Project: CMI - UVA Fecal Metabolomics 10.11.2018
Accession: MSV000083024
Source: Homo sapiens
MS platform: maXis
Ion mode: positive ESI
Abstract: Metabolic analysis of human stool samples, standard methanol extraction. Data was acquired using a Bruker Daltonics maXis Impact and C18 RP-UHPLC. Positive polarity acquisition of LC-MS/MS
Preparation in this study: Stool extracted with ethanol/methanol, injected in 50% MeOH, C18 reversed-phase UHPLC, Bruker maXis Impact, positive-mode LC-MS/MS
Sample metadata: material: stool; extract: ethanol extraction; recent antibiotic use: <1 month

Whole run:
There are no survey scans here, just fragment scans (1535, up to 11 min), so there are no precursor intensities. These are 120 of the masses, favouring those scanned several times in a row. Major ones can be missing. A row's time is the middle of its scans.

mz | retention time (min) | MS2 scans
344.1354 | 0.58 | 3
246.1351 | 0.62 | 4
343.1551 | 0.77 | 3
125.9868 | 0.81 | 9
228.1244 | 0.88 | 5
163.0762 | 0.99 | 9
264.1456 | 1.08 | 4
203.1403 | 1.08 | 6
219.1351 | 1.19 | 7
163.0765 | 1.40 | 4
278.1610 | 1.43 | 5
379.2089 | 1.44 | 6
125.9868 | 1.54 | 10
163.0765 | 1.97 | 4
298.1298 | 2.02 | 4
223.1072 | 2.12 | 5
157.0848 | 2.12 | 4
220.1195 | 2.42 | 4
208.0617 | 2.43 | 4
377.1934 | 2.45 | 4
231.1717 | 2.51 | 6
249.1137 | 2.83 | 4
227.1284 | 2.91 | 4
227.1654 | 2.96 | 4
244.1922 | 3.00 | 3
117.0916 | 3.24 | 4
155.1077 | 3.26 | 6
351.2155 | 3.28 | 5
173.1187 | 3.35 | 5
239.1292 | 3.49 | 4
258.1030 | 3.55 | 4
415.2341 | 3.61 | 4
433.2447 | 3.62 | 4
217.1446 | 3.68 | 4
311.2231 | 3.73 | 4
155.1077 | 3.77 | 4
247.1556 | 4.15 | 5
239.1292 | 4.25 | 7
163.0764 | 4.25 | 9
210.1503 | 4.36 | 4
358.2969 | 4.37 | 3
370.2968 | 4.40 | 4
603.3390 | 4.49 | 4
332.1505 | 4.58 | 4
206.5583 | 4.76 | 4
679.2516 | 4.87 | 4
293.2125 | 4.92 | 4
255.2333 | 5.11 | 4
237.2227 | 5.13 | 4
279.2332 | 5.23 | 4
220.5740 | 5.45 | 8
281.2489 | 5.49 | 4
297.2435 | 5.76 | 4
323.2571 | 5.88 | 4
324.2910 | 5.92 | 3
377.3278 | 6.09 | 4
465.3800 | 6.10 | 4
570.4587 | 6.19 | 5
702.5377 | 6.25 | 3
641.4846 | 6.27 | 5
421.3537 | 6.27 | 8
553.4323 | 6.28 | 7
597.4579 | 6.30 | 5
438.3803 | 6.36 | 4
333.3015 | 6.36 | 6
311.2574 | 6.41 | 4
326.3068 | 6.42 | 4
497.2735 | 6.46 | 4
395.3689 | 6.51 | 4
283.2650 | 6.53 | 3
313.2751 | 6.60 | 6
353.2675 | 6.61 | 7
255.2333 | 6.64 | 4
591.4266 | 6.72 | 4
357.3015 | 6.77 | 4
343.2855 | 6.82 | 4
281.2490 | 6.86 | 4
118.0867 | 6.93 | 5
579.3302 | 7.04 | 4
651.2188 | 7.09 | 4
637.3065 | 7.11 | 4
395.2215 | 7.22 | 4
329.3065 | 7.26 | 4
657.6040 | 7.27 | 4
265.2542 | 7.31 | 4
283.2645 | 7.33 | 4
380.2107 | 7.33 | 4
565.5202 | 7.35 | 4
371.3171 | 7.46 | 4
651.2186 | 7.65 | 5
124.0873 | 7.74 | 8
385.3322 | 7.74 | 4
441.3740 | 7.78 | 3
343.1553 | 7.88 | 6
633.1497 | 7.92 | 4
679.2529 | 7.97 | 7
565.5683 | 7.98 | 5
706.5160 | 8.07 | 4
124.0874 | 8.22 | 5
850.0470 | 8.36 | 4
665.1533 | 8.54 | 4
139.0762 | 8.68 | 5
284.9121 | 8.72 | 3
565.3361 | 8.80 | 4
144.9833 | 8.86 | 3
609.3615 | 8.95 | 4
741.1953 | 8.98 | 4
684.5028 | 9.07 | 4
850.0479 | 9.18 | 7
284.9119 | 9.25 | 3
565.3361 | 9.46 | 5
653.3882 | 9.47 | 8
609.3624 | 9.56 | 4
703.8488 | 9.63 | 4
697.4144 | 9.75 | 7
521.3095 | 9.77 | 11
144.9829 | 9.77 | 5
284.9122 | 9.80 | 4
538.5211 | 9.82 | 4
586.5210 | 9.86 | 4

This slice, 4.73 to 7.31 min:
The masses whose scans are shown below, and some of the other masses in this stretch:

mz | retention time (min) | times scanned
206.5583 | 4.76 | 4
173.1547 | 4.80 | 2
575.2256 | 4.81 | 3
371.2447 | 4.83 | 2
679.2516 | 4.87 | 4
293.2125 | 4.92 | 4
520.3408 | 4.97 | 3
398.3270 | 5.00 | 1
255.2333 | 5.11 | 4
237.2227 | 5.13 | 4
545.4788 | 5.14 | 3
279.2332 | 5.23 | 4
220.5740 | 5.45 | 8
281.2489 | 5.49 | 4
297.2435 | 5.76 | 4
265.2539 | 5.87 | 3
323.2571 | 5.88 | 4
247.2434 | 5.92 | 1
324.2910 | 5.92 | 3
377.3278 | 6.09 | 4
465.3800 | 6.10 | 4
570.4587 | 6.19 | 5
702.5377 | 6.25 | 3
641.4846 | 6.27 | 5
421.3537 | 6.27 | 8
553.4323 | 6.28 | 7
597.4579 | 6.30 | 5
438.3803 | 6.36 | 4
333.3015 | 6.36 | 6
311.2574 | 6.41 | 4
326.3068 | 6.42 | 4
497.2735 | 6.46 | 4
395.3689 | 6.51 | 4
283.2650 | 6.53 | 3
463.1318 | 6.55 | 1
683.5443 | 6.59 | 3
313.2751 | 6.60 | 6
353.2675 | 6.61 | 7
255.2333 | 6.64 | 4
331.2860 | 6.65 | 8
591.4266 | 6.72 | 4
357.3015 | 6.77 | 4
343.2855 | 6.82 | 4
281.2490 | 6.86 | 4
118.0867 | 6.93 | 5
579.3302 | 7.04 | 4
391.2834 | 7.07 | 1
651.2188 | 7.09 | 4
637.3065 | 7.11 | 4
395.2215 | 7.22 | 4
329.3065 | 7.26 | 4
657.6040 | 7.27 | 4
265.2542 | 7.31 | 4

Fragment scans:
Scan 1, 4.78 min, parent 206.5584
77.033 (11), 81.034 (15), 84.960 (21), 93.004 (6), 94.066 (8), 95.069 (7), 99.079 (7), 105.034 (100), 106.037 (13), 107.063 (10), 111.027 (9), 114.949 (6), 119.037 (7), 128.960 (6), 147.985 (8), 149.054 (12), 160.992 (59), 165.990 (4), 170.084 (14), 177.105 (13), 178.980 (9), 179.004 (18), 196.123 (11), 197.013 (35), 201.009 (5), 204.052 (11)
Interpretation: No confident match or formula.

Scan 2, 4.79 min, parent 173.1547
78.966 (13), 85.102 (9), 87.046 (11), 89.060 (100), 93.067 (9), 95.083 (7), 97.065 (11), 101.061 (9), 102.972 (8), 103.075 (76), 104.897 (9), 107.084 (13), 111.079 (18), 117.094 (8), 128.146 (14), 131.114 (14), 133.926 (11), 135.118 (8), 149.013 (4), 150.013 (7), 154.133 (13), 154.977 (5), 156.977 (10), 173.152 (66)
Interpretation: Small ions: 89.060 C4H9O2+. Often a marker: 89.060 (polyethylene glycol unit); isomers are possible.

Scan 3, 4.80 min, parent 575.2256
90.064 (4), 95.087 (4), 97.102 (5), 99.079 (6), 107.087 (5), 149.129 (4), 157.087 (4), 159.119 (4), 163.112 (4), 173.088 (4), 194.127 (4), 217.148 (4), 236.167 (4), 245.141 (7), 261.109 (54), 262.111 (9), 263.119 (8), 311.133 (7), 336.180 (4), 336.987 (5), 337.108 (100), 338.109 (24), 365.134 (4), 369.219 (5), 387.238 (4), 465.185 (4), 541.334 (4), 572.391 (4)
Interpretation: Best ion formula, uncertain: C31H36NaO9+.
Fragment ions: 337.108 C20H17O5+; 107.087 C8H11+; 97.102 C7H13+

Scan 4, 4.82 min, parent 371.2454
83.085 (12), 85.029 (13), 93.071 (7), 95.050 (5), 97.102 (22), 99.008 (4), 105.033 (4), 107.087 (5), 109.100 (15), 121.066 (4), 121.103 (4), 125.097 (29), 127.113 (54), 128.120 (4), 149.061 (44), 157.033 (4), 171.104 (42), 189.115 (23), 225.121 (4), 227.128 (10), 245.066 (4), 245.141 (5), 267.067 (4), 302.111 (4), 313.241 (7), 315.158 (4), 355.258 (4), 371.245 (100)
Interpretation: Best ion formula, uncertain: C20H35O6+. A better scan would help confirm this.
Fragment ions: 371.245 C20H35O6+ precursor; 227.128 C12H19O4+ loss of C8H16O2; 149.061 C9H9O2+; 127.113 C8H15O+; 125.097 C8H13O+; 121.066 C8H9O+; 107.087 C8H11+; 105.033 C7H5O+; 99.008 C4H3O3+; 97.102 C7H13+; 95.050 C6H7O+; 85.029 C4H5O2+; 83.085 C6H11+

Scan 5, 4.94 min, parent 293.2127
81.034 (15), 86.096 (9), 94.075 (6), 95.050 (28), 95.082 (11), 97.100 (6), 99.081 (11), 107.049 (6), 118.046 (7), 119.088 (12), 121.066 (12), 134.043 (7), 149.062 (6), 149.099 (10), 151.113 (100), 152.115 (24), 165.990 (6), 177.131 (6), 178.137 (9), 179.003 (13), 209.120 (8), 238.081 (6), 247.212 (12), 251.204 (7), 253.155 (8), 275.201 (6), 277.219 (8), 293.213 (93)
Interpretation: Composition C18H29O3+; not identified further.
Chance of each structure for C18H28O3 [M+H]+: 14% Mueggelone, CCC=CCC1OC1C=CC1CCCCCCCC(=O)O1; 10% 12,13(S)-EOTrE, CCC=CCC1OC1=CC=CCCCCCCCC(=O)O; 76% none of these
Fragment ions: 293.213 C18H29O3+ precursor; 275.201 C18H27O2+ loss of H2O; 151.113 C10H15O+ loss of C8H14O2; 107.049 C7H7O+ loss of C11H22O2; 99.081 C6H11O+ loss of C12H18O2; 95.050 C6H7O+ loss of C12H22O2; 81.034 C5H5O+

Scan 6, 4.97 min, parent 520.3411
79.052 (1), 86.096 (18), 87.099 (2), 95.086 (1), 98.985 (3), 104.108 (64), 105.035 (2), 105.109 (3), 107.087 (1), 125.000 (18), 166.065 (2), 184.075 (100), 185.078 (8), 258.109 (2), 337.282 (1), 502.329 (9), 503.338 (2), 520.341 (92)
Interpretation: Fragments are those of a lysophosphatidylcholine. Mass fits LPC 18:2, C26H50NO7P, as [M+H]+. The chain is known only by its carbons and double bonds.
Fragment ions: 520.341 C26H51NO7P+ precursor; 502.329 C26H49NO6P+ loss of H2O; 184.075 C5H15NO4P+; 125.000 C2H6O4P+; 104.108 C5H14NO+; 86.096 C5H12N+

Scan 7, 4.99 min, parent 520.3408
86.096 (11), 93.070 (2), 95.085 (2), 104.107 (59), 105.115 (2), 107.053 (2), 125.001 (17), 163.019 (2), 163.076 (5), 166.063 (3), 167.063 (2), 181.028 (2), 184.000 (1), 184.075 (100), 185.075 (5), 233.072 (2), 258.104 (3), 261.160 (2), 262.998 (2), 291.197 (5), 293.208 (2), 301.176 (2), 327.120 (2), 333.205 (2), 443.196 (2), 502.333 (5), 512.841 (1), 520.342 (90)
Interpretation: [M+H]+ of LPC 18:2, C26H50NO7P (rule-based lipid annotation).
Fragment ions: 520.342 C26H51NO7P+ precursor; 184.075 C5H15NO4P+; 163.076 C10H11O2+; 125.001 C2H6O4P+; 104.107 C5H14NO+

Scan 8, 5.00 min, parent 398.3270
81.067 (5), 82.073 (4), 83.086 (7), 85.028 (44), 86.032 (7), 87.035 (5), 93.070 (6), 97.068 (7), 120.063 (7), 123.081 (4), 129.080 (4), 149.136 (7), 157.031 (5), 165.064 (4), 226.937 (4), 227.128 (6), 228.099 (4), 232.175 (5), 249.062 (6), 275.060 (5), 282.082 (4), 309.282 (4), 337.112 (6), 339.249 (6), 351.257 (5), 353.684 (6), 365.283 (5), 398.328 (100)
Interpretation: Composition C23H44NO4+; not identified further. A better scan would help confirm this.

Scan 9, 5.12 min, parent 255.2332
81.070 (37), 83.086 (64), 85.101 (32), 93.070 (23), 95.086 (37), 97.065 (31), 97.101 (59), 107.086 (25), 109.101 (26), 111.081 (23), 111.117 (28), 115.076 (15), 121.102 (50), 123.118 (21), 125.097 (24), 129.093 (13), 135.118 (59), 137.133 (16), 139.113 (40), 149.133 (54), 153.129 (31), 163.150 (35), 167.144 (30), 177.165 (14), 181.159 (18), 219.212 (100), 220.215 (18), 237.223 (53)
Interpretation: Composition C16H31O2+; not identified further. Likely class: Fatty Acyls.
Fragment ions: 219.212 C16H27+ loss of 2 H2O; 181.159 C12H21O+ loss of C4H10O; 177.165 C13H21+; 167.144 C11H19O+ loss of C5H12O; 153.129 C10H17O+ loss of C6H14O; 139.113 C9H15O+ loss of C7H16O; 137.133 C10H17+ loss of C6H14O2; 135.118 C10H15+; 125.097 C8H13O+ loss of C8H18O; 123.118 C9H15+ loss of C7H16O2; 121.102 C9H13+; 115.076 C6H11O2+ loss of C10H20; 111.117 C8H15+ loss of C8H16O2; 111.081 C7H11O+ loss of C9H20O; 109.101 C8H13+ loss of C8H18O2; 107.086 C8H11+; 97.101 C7H13+ loss of C9H18O2; 97.065 C6H9O+ loss of C10H22O; 95.086 C7H11+ loss of C9H20O2; 93.070 C7H9+; 85.101 C6H13+ loss of C10H18O2; 83.086 C6H11+ loss of C10H20O2; 81.070 C6H9+ loss of C10H22O2

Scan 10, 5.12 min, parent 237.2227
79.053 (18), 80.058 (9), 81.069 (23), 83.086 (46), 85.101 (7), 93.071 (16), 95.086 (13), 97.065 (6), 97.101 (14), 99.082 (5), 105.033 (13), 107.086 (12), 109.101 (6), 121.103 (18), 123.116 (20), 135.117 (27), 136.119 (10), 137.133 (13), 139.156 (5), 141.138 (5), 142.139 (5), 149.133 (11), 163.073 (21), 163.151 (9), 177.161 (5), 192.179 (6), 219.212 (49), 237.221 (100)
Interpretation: Composition C16H29O+; not identified further.
Chance of each structure for C16H28O [M+H]+: 19% Ambroxide, CC1(C)CCCC2(C)C1CCC1(C)OCCC12; 5% Isobornyl cyclohexanol, CC1C2CC(CC2C2CCCC(O)C2)C1(C)C; 76% none of these
Fragment ions: 237.221 C16H29O+ precursor; 219.212 C16H27+ loss of H2O; 149.133 C11H17+ loss of C5H12O; 137.133 C10H17+ loss of C6H12O; 135.117 C10H15+ loss of C6H14O; 109.101 C8H13+ loss of C8H16O; 107.086 C8H11+ loss of C8H18O; 99.082 C6H11O+ loss of C10H18; 97.101 C7H13+ loss of C9H16O; 97.065 C6H9O+ loss of C10H20; 95.086 C7H11+ loss of C9H18O; 93.071 C7H9+ loss of C9H20O; 85.101 C6H13+ loss of C10H16O; 83.086 C6H11+ loss of C10H18O; 81.069 C6H9+ loss of C10H20O

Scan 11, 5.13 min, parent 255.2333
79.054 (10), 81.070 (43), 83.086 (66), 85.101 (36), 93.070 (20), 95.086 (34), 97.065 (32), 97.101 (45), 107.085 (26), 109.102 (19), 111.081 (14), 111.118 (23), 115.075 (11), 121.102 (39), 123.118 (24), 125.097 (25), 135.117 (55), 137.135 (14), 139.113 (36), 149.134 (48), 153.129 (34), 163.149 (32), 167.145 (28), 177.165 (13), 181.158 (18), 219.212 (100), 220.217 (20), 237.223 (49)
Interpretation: Composition C16H31O2+; not identified further. Likely class: Fatty Acyls.
Fragment ions: 237.223 C16H29O+ loss of H2O; 219.212 C16H27+ loss of 2 H2O; 181.158 C12H21O+ loss of C4H10O; 177.165 C13H21+; 167.145 C11H19O+ loss of C5H12O; 153.129 C10H17O+ loss of C6H14O; 135.117 C10H15+; 125.097 C8H13O+ loss of C8H18O; 123.118 C9H15+ loss of C7H16O2; 121.102 C9H13+; 115.075 C6H11O2+ loss of C10H20; 111.118 C8H15+ loss of C8H16O2; 111.081 C7H11O+ loss of C9H20O; 109.102 C8H13+ loss of C8H18O2; 107.085 C8H11+; 97.101 C7H13+ loss of C9H18O2; 97.065 C6H9O+ loss of C10H22O; 95.086 C7H11+ loss of C9H20O2; 93.070 C7H9+; 85.101 C6H13+ loss of C10H18O2; 83.086 C6H11+ loss of C10H20O2; 81.070 C6H9+ loss of C10H22O2; 79.054 C6H7+

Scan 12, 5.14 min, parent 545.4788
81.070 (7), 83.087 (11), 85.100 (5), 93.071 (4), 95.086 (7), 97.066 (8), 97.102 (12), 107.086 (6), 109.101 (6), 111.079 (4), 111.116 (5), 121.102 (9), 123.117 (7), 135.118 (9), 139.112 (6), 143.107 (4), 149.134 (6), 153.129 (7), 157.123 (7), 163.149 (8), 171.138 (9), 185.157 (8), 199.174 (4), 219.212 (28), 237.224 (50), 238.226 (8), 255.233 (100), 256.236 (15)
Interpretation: Composition C32H65O6+; not identified further. Likely class: Fatty Acyls.
Fragment ions: 255.233 C16H31O2+; 219.212 C16H27+; 171.138 C10H19O2+; 163.149 C12H19+; 157.123 C9H17O2+; 149.134 C11H17+; 143.107 C8H15O2+; 139.112 C9H15O+; 135.118 C10H15+; 123.117 C9H15+; 121.102 C9H13+; 109.101 C8H13+; 107.086 C8H11+; 97.102 C7H13+; 95.086 C7H11+; 93.071 C7H9+; 81.070 C6H9+

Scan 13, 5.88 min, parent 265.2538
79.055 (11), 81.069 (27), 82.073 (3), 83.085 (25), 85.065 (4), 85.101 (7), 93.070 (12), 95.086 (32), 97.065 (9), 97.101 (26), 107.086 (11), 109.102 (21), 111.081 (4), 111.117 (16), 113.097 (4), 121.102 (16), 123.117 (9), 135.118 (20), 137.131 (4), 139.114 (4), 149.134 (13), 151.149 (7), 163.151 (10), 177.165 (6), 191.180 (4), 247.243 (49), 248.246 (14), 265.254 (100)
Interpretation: Composition C18H33O+; not identified further. Likely class: Fatty Acyls. May be an in-source fragment.
Fragment ions: 265.254 C18H33O+ precursor; 247.243 C18H31+ loss of H2O; 191.180 C14H23+ loss of C4H10O; 151.149 C11H19+ loss of C7H14O; 149.134 C11H17+ loss of C7H16O; 135.118 C10H15+ loss of C8H18O; 123.117 C9H15+ loss of C9H18O; 121.102 C9H13+ loss of C9H20O; 113.097 C7H13O+ loss of C11H20; 111.117 C8H15+ loss of C10H18O; 111.081 C7H11O+ loss of C11H22; 109.102 C8H13+ loss of C10H20O; 107.086 C8H11+ loss of C10H22O; 97.101 C7H13+ loss of C11H20O; 97.065 C6H9O+ loss of C12H24; 95.086 C7H11+ loss of C11H22O; 93.070 C7H9+ loss of C11H24O; 85.101 C6H13+ loss of C12H20O; 85.065 C5H9O+ loss of C13H24; 83.085 C6H11+ loss of C12H22O; 81.069 C6H9+ loss of C12H24O; 79.055 C6H7+ loss of C12H26O

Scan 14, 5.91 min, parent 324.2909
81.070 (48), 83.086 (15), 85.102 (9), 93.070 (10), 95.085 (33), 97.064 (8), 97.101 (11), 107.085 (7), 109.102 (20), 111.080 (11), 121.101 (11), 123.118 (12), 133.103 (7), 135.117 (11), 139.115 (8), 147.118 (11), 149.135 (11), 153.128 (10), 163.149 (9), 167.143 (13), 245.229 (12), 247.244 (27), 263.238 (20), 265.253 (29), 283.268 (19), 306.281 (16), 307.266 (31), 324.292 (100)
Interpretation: Composition C20H38NO2+; not identified further.
Fragment ions: 324.292 C20H38NO2+ precursor; 306.281 C20H36NO+ loss of H2O; 265.253 C18H33O+ loss of C2H5NO; 263.238 C18H31O+ loss of C2H7NO; 167.143 C11H19O+ loss of C9H19NO; 163.149 C12H19+ loss of C8H19NO2; 153.128 C10H17O+ loss of C10H21NO; 135.117 C10H15+ loss of C10H23NO2; 133.103 C10H13+; 123.118 C9H15+; 121.101 C9H13+; 111.080 C7H11O+; 109.102 C8H13+; 97.101 C7H13+; 97.064 C6H9O+; 95.085 C7H11+; 93.070 C7H9+; 85.102 C6H13+; 83.086 C6H11+; 81.070 C6H9+

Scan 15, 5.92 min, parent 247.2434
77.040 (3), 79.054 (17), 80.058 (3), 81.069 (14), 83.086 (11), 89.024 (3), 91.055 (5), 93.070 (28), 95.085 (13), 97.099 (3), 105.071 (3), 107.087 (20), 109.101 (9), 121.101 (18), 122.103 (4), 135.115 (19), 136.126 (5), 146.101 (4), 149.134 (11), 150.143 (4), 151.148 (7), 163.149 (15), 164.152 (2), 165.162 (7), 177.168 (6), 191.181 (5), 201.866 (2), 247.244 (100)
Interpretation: Composition C18H31+; not identified further.
Fragment ions: 247.244 C18H31+ precursor; 191.181 C14H23+ loss of C4H8; 163.149 C12H19+ loss of C6H12; 109.101 C8H13+ loss of C10H18; 107.087 C8H11+ loss of C10H20; 105.071 C8H9+ loss of C10H22; 95.085 C7H11+ loss of C11H20; 93.070 C7H9+ loss of C11H22; 91.055 C7H7+ loss of C11H24; 83.086 C6H11+ loss of C12H20; 81.069 C6H9+ loss of C12H22; 79.054 C6H7+ loss of C12H24

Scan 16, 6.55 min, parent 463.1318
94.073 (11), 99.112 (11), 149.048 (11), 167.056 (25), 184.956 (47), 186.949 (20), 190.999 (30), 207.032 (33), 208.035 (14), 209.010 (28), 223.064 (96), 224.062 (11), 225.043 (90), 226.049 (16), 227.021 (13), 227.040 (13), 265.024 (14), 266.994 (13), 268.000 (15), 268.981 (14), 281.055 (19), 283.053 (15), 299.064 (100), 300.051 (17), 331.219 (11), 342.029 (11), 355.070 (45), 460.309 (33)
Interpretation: Reads as siloxane background ion.

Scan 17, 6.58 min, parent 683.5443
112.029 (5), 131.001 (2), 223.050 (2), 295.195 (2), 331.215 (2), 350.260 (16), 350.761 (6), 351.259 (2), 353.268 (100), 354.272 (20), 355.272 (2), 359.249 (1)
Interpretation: Composition C38H76NaO8+; not identified further.
Fragment ions: 353.268 C19H38NaO4+

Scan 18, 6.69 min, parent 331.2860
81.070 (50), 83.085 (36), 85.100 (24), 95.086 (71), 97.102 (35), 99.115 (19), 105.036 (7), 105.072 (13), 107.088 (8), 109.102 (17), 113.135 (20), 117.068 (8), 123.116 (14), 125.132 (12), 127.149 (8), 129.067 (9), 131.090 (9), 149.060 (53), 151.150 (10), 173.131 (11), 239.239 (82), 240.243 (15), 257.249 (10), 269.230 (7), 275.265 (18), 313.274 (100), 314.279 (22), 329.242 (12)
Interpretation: A weak lead: MG 16:0, C19H38O4, [M+H]+.
Fragment ions: 313.274 C19H37O3+ loss of H2O; 257.249 C16H33O2+ loss of C3H6O2; 239.239 C16H31O+ loss of C3H8O3; 127.149 C9H19+; 109.102 C8H13+; 97.102 C7H13+; 95.086 C7H11+; 83.085 C6H11+; 81.070 C6H9+

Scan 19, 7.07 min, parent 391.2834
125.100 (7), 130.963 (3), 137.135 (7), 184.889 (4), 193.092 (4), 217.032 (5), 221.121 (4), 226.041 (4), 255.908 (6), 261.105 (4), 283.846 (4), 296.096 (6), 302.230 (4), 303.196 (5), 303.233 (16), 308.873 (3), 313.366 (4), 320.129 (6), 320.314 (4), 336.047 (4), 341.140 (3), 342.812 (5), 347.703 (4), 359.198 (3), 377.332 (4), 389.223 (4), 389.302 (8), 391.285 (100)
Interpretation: Best ion formula, uncertain: C22H40NaO4+.

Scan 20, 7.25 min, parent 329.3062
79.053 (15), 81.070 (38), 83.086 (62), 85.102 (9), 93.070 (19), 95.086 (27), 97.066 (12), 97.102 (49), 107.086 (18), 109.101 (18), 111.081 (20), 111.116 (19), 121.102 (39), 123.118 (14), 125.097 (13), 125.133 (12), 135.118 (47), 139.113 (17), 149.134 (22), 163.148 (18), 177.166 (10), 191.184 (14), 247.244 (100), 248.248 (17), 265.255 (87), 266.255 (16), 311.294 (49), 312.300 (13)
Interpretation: Likely formula C20H40O3 ([M+H]+, ion C20H41O3+). Likely class: Fatty Acyls.
Chance of each structure for C20H40O3 [M+H]+: 6% ethyl 12-hydroxyoctadecanoate, CCCCCCC(O)CCCCCCCCCCC(=O)OCC; 6% ethyl 10-hydroxyoctadecanoate, CCCCCCCCC(O)CCCCCCCCC(=O)OCC; 4% ethyl 9-hydroxyoctadecanoate, CCCCCCCCCC(O)CCCCCCCC(=O)OCC; 3% ethyl 7-hydroxyoctadecanoate, CCCCCCCCCCCC(O)CCCCCC(=O)OCC; 81% none of these
Fragment ions: 247.244 C18H31+; 163.148 C12H19+; 139.113 C9H15O+; 135.118 C10H15+; 125.133 C9H17+; 125.097 C8H13O+; 123.118 C9H15+; 121.102 C9H13+; 111.081 C7H11O+; 107.086 C8H11+; 97.102 C7H13+; 97.066 C6H9O+; 95.086 C7H11+; 93.070 C7H9+; 85.102 C6H13+; 83.086 C6H11+; 81.070 C6H9+

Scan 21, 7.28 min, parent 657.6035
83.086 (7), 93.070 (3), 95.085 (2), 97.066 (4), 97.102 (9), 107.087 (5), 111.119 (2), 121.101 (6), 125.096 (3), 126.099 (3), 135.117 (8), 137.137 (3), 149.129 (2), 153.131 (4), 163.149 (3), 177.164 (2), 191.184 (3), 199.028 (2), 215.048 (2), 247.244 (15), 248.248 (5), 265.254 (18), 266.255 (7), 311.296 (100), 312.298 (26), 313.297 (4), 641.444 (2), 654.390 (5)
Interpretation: Composition C40H81O6+; not identified further. Likely class: Fatty Acyls.
Fragment ions: 311.296 C20H39O2+; 265.254 C18H33O+; 135.117 C10H15+; 121.101 C9H13+; 107.087 C8H11+; 97.102 C7H13+; 83.086 C6H11+

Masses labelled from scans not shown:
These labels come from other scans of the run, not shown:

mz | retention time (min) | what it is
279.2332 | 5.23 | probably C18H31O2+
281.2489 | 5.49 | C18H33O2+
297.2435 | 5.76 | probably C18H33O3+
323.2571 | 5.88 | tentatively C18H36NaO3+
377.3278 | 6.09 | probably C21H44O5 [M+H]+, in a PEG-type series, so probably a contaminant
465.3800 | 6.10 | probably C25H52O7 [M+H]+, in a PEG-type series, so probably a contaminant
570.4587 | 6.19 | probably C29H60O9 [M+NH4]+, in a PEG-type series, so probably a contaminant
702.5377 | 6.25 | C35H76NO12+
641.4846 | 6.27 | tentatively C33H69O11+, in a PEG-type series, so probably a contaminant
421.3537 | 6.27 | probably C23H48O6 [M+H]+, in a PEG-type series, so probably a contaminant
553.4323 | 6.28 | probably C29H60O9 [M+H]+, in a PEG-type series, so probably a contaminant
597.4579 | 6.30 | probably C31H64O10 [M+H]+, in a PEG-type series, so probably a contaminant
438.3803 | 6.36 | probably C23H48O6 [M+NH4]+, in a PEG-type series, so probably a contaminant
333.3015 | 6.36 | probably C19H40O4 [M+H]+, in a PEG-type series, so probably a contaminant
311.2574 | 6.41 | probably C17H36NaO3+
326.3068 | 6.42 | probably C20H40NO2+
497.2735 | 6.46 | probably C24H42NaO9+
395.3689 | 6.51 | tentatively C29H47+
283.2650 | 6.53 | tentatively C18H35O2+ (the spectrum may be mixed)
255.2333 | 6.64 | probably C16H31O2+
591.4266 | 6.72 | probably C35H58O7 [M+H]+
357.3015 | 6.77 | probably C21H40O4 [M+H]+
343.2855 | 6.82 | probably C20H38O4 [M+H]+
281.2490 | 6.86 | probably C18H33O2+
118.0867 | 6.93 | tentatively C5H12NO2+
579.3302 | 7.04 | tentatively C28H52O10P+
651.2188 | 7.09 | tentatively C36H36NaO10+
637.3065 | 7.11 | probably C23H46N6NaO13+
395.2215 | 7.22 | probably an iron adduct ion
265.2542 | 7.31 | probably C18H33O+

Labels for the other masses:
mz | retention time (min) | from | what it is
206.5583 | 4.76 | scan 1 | unassigned
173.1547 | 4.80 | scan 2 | unassigned
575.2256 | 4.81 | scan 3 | tentatively C31H36NaO9+
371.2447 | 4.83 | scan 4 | tentatively C20H35O6+
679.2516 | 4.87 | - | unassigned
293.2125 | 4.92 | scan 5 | C18H29O3+
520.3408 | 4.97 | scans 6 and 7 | LPC 18:2, C26H50NO7P [M+H]+
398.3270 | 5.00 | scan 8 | probably C23H44NO4+
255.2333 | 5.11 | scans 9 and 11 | C16H31O2+
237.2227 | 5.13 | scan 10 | C16H29O+
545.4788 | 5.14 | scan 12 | C32H65O6+
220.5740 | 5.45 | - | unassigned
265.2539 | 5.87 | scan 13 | C18H33O+
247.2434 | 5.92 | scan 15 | C18H31+
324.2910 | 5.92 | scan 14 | C20H38NO2+
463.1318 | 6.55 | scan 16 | probably a siloxane background ion
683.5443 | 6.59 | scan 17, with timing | probably [2M+Na]+ of the molecule that gives 331.2860 (tentatively MG 16:0)
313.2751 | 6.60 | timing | probably [M+H-H2O]+ of the molecule that gives 331.2860 (tentatively MG 16:0)
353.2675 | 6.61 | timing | probably [M+Na]+ of the molecule that gives 331.2860 (tentatively MG 16:0)
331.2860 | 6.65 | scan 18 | tentatively MG 16:0, C19H38O4 [M+H]+
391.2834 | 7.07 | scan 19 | tentatively C22H40NaO4+
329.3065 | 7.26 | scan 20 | probably C20H40O3 [M+H]+
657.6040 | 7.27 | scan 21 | C40H81O6+

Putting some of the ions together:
- At 6.65 min, 4 masses probably come from one molecule, tentatively MG 16:0 (C19H38O4): 331.2860 [M+H]+, 353.2675 [M+Na]+, 313.2751 [M+H-H2O]+ and 683.5443 [2M+Na]+.